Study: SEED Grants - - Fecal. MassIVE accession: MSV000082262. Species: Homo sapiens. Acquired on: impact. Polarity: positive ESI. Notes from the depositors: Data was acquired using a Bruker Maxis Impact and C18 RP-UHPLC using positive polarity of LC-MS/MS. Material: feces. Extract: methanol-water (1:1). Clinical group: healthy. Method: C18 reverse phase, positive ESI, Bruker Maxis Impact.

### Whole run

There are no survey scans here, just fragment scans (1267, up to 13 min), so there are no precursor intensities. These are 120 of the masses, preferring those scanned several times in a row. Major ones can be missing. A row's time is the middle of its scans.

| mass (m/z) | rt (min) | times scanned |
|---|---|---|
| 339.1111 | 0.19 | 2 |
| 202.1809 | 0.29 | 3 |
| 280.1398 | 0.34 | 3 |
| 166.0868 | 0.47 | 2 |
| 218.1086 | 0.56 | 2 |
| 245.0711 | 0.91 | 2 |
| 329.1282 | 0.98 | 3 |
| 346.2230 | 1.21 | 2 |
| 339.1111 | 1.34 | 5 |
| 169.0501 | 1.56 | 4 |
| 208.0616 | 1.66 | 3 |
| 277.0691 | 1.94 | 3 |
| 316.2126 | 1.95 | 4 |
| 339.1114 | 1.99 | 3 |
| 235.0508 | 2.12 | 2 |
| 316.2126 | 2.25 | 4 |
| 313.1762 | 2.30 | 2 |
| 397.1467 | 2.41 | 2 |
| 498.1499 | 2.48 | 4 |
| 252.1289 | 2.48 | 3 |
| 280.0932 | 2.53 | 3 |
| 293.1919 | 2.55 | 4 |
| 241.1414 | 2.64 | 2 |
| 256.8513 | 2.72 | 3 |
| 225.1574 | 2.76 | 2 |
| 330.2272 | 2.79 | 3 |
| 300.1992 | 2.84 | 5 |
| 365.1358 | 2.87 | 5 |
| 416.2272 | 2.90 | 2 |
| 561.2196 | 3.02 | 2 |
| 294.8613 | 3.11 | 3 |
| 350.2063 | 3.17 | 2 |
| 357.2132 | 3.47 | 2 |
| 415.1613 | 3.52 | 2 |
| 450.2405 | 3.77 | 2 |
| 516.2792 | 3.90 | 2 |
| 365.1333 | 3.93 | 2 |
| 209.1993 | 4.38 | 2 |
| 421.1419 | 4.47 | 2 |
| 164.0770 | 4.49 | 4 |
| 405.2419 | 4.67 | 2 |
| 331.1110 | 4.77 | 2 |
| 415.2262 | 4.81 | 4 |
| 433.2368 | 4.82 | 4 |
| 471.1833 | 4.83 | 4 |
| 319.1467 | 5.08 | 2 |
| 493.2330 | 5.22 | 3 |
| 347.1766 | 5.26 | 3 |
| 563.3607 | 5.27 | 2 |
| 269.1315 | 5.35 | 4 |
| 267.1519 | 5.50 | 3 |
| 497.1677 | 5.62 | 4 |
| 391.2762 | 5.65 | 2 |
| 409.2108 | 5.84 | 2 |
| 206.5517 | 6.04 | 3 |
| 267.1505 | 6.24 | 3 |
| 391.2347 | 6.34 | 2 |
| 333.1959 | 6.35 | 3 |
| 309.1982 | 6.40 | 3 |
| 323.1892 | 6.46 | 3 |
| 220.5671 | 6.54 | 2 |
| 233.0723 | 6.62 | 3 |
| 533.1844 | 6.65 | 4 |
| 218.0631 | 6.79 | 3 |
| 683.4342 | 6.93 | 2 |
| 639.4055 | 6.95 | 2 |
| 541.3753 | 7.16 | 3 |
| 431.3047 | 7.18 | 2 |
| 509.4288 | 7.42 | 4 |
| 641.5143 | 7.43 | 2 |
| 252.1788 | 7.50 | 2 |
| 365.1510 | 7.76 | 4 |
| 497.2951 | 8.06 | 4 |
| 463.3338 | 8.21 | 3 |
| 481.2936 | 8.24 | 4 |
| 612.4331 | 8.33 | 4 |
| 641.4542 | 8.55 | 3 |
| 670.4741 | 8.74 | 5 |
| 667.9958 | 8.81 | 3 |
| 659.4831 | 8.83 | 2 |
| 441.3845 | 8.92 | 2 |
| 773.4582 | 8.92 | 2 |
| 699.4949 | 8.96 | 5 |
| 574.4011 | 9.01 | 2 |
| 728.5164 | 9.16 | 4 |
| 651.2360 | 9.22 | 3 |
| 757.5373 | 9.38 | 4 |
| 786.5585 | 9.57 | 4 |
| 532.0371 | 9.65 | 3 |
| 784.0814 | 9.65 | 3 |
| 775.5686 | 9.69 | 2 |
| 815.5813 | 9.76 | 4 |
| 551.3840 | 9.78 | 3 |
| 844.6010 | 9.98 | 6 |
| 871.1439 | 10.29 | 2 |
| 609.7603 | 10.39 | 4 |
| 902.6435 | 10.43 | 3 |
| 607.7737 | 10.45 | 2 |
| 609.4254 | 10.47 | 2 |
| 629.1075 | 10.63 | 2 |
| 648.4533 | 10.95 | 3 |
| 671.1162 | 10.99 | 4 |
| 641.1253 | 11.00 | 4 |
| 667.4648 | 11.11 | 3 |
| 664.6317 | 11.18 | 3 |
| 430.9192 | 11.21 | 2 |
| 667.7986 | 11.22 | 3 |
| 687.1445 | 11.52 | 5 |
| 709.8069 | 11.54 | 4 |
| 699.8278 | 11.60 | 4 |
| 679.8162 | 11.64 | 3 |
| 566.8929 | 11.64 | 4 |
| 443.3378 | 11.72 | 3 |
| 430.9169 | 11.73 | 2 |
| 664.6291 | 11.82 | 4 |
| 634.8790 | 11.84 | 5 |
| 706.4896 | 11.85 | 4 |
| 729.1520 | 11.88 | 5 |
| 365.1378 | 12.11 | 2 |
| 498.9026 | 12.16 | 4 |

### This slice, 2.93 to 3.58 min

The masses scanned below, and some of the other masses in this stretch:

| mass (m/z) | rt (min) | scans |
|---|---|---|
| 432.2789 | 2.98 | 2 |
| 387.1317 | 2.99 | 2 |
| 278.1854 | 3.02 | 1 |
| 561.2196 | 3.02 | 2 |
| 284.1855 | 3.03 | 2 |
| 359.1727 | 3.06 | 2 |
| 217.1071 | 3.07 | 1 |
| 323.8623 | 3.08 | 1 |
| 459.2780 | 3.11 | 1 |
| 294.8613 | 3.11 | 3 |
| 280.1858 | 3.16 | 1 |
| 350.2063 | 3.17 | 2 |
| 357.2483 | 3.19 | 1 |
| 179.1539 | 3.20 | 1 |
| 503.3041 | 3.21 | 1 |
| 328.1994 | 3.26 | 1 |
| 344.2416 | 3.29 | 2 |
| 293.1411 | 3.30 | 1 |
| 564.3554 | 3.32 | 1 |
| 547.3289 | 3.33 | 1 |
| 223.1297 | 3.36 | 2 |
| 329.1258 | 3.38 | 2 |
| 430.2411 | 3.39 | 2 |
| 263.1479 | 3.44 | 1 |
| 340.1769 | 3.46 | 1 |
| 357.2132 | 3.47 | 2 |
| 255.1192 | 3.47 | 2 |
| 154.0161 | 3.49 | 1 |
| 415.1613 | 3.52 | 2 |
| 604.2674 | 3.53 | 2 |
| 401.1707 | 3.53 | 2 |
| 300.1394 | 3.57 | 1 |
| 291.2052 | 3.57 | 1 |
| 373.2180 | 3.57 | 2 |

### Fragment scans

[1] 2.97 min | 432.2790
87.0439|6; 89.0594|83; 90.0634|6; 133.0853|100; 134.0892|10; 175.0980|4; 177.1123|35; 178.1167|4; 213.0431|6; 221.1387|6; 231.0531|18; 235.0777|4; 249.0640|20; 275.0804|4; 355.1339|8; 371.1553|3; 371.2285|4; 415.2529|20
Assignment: [M+NH4]+ of C18H38O10, probably Nonaethylene glycol, OCCOCCOCCOCCOCCOCCOCCOCCOCCO.
Annotated peaks:
415.2529 = C18H39O10+ (NH3 lost)
221.1387 = C10H21O5+ from *CCOCCOCCOCCOCCO
177.1123 = C8H17O4+ from *CCOCCOCCOCCO
133.0853 = C6H13O3+ from *CCOCCOCCO
89.0594 = C4H9O2+ from *CCOCCO
87.0439 = C4H7O2+
Chance of each structure for C18H38O10 [M+NH4]+:
84% Nonaethylene glycol, OCCOCCOCCOCCOCCOCCOCCOCCOCCO
16% other

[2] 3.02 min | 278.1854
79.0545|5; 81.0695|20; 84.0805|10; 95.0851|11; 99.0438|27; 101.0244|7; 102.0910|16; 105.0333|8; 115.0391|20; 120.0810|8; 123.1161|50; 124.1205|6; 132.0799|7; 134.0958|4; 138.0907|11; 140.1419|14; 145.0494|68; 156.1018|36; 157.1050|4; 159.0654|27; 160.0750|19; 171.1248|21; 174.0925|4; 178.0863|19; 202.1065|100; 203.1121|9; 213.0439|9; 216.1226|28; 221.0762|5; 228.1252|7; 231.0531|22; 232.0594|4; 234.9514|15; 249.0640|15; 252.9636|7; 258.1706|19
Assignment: Tentative composition C15H24N3O2+. This scan alone may not settle the call. Much of the strong signal is not assigned to this ion.

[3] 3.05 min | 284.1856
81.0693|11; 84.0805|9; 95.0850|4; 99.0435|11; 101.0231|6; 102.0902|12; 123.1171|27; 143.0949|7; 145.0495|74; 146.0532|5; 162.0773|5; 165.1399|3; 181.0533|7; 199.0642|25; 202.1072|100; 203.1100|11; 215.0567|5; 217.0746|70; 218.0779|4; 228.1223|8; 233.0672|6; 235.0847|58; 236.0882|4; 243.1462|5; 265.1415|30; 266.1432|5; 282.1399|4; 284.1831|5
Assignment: Tentative composition C15H26NO4+. This ion alone may not settle the call.
Annotated peaks:
284.1831 = C15H26NO4+ (precursor)
228.1223 = C11H18NO4+ (C4H8 lost)
202.1072 = C9H16NO4+ (C6H10 lost)
162.0773 = C6H12NO4+ (C9H14 lost)
145.0495 = C6H9O4+ (C9H17N lost)
123.1171 = C9H15+ (C6H11NO4 lost)
102.0902 = C5H12NO+ (C10H14O3 lost)
101.0231 = C4H5O3+ (C11H21NO lost)
99.0435 = C5H7O2+ (C10H19NO2 lost)
95.0850 = C7H11+ (C8H15NO4 lost)
84.0805 = C5H10N+
81.0693 = C6H9+

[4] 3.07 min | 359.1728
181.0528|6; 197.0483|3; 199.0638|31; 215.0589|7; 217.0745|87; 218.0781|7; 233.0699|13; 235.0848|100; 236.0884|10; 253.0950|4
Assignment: Candidate ion formulas, none certain: C18H23N4O4+, score 0.33. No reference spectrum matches.

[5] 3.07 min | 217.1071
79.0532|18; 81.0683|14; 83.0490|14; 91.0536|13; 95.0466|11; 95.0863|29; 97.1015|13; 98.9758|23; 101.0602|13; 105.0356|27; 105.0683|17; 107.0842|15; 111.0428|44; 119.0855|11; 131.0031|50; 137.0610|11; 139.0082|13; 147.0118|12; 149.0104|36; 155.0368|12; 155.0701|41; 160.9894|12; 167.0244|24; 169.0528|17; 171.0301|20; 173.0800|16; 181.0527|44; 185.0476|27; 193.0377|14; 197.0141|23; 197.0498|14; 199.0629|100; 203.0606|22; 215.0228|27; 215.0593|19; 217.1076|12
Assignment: Tentative composition C10H17O5+. This spectrum alone may not be enough to confirm it. Much of the strong signal is not assigned to this ion.

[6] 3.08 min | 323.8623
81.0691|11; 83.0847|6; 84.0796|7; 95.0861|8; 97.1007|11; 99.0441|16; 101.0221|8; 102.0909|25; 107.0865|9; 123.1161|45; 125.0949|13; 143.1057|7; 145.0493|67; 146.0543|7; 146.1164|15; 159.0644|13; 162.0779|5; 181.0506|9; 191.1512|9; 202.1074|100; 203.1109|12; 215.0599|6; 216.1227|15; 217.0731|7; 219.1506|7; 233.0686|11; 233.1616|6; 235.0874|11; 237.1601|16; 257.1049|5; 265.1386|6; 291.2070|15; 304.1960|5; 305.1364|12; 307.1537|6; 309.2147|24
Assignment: Small ions: 107.0865 C8H11+, 97.1007 C7H13+, 84.0796 C5H10N+, 83.0847 C6H11+. Formula: undetermined. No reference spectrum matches.

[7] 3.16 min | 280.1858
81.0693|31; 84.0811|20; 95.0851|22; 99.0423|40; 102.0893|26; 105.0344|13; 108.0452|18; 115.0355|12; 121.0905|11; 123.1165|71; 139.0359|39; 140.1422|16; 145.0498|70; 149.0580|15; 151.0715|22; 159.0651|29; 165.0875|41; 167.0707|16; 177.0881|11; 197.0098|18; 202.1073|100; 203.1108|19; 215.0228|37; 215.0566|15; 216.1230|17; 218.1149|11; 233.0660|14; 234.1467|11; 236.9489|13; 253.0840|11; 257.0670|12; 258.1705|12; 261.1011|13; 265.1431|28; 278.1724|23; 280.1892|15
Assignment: Small ions: 140.1422 C9H18N+, 84.0811 C5H10N+. Possible markers: 84.0811 (lysine or pipecolate immonium). Formula: undetermined. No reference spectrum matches.

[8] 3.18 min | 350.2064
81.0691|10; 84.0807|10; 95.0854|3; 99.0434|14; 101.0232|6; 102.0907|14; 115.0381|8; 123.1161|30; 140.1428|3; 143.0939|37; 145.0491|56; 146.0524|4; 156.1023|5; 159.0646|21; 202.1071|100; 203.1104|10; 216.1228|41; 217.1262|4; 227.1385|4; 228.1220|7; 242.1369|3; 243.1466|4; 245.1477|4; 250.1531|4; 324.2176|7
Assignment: Tentative composition C18H28N3O4+. This spectrum alone may not be enough to confirm it.
Annotated peaks:
250.1531 = C13H20N3O2+ (C5H8O2 lost)
245.1477 = C11H21N2O4+ (C7H7N lost)
228.1220 = C11H18NO4+ (C7H10N2 lost)
216.1228 = C10H18NO4+ (C8H10N2 lost)
202.1071 = C9H16NO4+ (C9H12N2 lost)
159.0646 = C7H11O4+ (C11H17N3 lost)
156.1023 = C8H14NO2+ (C10H14N2O2 lost)
145.0491 = C6H9O4+
123.1161 = C9H15+
115.0381 = C5H7O3+
102.0907 = C5H12NO+
101.0232 = C4H5O3+
99.0434 = C5H7O2+
84.0807 = C5H10N+
81.0691 = C6H9+

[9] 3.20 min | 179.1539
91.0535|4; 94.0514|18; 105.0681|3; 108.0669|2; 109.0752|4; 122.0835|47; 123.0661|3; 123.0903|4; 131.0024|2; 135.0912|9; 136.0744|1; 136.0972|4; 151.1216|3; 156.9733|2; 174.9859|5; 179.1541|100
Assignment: C11H19N2+; most likely C11H18N2 as [M+H]+. No structure assigned.
Annotated peaks:
179.1541 = C11H19N2+ (precursor)
151.1216 = C9H15N2+ (C2H4 lost)
135.0912 = C8H11N2+ (C3H8 lost)
123.0903 = C7H11N2+ (C4H8 lost)
109.0752 = C6H9N2+ (C5H10 lost)
91.0535 = C7H7+ (C4H12N2 lost)

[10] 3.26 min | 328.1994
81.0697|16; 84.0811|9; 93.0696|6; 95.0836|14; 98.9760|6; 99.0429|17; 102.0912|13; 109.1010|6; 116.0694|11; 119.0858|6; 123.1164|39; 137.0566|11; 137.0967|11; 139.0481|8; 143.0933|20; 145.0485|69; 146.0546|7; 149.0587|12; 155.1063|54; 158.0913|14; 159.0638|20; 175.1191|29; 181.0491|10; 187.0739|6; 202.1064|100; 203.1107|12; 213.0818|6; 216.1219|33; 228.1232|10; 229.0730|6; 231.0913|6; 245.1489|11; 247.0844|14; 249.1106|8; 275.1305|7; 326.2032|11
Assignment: Small ions: 116.0694 C5H10NO2+, 84.0811 C5H10N+. Formula: undetermined. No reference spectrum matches.

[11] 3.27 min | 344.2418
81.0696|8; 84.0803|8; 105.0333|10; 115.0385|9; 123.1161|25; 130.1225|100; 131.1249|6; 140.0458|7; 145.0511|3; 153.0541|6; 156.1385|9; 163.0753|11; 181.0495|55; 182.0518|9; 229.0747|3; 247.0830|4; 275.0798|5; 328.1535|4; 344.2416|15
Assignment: Tentative composition C18H34NO5+. This spectrum alone may not be enough to confirm it.
Annotated peaks:
344.2416 = C18H34NO5+ (precursor)
181.0495 = C9H9O4+
163.0753 = C10H11O2+
156.1385 = C9H18NO+ (C9H16O4 lost)
153.0541 = C8H9O3+
123.1161 = C9H15+
115.0385 = C5H7O3+
105.0333 = C7H5O+
81.0696 = C6H9+

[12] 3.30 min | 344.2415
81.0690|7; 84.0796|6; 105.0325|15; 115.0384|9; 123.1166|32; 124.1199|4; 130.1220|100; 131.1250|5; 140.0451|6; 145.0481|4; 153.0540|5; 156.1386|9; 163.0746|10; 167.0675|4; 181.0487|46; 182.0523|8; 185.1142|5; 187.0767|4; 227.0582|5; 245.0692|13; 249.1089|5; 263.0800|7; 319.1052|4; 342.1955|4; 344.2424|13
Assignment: Tentative composition C18H34NO5+. This spectrum alone may not be enough to confirm it.
Annotated peaks:
344.2424 = C18H34NO5+ (precursor)
181.0487 = C9H9O4+
163.0746 = C10H11O2+
156.1386 = C9H18NO+ (C9H16O4 lost)
153.0540 = C8H9O3+
145.0481 = C6H9O4+ (C12H25NO lost)
123.1166 = C9H15+
115.0384 = C5H7O3+
105.0325 = C7H5O+
81.0690 = C6H9+

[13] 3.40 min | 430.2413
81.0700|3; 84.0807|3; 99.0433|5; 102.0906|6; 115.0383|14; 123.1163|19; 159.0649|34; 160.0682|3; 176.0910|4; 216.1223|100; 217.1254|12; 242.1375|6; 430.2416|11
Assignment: [M+H]+ of C21H35NO8, probably COC(=O)CCC(=O)OCCN1C(C)(C)CC(OC(=O)CCC(=O)OC)CC1(C)C. Likely class: Carboxylic acids and derivatives.
Annotated peaks:
430.2416 = C21H36NO8+ (precursor)
242.1375 = C12H20NO4+ (C9H16O4 lost)
216.1223 = C10H18NO4+
159.0649 = C7H11O4+ from *CCOC(=O)CCC(=O)OC
123.1163 = C9H15+
115.0383 = C5H7O3+ from *C(=O)CCC(=O)OC
102.0906 = C5H12NO+
99.0433 = C5H7O2+
Chance of each structure for C21H35NO8 [M+H]+:
78% COC(=O)CCC(=O)OCCN1C(C)(C)CC(OC(=O)CCC(=O)OC)CC1(C)C
22% other

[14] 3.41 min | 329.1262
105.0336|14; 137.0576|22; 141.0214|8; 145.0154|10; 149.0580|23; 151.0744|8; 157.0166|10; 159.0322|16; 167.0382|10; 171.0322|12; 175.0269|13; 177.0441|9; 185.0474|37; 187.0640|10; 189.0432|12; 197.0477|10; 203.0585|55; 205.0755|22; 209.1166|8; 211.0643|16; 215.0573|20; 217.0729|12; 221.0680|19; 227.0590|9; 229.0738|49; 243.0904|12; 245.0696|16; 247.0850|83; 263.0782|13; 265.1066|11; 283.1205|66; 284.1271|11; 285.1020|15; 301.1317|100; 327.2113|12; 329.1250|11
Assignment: Mass differences fit CO to 301.1317, CH2O2 to 283.1205. Candidate ion formulas, none certain: C16H17N4O4+, score 0.60. If right, neutral C16H16N4O4, [M+H]+. If C16H17N4O4+: assigned product ions: 301.1317 C15H17N4O3+, 285.1020 C14H13N4O3+, 283.1205 C15H15N4O2+, 263.0782 C11H11N4O4+, 243.0904 C12H11N4O2+, 229.0738 C11H9N4O2+, 227.0590 C11H7N4O2+, 221.0680 C9H9N4O3+, 217.0729 C10H9N4O2+, 215.0573 C10H7N4O2+, 205.0755 C14H9N2+, 185.0474 C9H5N4O+, 137.0576 C3H9N2O4+, 105.0336 C7H5O+. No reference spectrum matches.

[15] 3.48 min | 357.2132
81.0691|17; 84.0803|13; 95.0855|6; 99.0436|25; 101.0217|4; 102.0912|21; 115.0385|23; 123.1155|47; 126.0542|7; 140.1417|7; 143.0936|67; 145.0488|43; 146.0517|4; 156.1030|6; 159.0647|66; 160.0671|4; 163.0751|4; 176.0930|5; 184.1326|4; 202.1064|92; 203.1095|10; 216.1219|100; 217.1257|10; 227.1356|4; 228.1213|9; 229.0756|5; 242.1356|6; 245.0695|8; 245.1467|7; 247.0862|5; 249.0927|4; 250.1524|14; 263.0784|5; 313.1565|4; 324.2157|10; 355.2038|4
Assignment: Reads as magnesium adduct ion (MgC17H34N2O2Cl+).

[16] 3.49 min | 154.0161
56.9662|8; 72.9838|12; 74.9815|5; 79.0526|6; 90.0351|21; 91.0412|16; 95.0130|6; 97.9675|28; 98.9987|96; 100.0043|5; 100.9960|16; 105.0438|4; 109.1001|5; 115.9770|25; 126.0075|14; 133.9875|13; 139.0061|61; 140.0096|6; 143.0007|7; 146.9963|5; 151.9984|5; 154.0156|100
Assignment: [M+H]+ of C6H4ClN3; best candidate, uncertain: 5-Chlorobenzotriazole, Clc1ccc2n[nH]nc2c1.

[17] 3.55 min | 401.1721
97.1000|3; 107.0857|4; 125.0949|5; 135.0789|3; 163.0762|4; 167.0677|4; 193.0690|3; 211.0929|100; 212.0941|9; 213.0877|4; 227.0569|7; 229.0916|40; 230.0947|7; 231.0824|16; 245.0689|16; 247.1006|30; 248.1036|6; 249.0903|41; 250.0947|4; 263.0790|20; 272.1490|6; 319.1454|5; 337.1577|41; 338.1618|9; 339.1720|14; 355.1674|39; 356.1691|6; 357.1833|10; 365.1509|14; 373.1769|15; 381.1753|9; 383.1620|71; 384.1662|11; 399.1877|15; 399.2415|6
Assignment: Mass differences fit H2O to 383.1620, CO to 373.1769, CH2O2 to 355.1674, CH2O2 + H2O to 337.1577. Formula: undetermined. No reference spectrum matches.

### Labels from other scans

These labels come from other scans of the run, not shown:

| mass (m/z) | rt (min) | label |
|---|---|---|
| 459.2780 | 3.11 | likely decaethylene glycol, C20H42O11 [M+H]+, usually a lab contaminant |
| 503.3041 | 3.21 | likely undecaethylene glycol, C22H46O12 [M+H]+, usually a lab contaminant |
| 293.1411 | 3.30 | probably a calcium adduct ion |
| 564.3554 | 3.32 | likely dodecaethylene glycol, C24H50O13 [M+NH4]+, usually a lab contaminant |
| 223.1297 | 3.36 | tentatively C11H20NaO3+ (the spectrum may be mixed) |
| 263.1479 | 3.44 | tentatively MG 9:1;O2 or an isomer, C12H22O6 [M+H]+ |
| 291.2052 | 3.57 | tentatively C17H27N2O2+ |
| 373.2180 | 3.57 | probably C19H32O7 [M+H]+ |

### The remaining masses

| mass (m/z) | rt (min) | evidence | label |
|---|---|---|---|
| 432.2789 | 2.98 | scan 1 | likely Nonaethylene glycol, C18H38O10 [M+NH4]+, usually a lab contaminant |
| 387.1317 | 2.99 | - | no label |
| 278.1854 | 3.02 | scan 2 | tentatively C15H24N3O2+ (the spectrum may be mixed) |
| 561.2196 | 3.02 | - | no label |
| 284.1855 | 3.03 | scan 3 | tentatively C15H26NO4+ |
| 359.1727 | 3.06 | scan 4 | no label |
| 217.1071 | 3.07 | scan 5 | tentatively C10H17O5+ (the spectrum may be mixed) |
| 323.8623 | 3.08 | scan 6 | no label |
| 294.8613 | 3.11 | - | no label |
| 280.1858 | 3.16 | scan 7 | no label |
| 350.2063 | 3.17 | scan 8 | tentatively C18H28N3O4+ |
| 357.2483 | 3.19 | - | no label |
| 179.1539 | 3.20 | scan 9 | probably C11H18N2 [M+H]+ |
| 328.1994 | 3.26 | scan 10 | no label |
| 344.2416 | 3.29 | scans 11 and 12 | tentatively C18H34NO5+ |
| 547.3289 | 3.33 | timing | probably [M+H]+ of the molecule that gives 564.3554 (likely dodecaethylene glycol), usually a lab contaminant |
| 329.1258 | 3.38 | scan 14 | no label |
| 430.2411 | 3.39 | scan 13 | likely COC(=O)CCC(=O)OCCN1C(C)(C)CC(OC(=O)CCC(=O)OC)CC1(C)C, C21H35NO8 [M+H]+, usually a lab contaminant |
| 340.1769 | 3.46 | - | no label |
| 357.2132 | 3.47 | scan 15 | probably a magnesium adduct ion |
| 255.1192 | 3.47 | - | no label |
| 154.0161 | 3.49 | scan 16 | tentatively 5-Chlorobenzotriazole, C6H4ClN3 [M+H]+ |
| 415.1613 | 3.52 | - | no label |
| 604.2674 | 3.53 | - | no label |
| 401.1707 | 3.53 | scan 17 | no label |
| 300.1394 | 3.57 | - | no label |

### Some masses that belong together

- At 3.32 min, 2 masses probably come from one molecule, likely dodecaethylene glycol (C24H50O13), usually a lab contaminant: 564.3554 [M+NH4]+ and 547.3289 [M+H]+.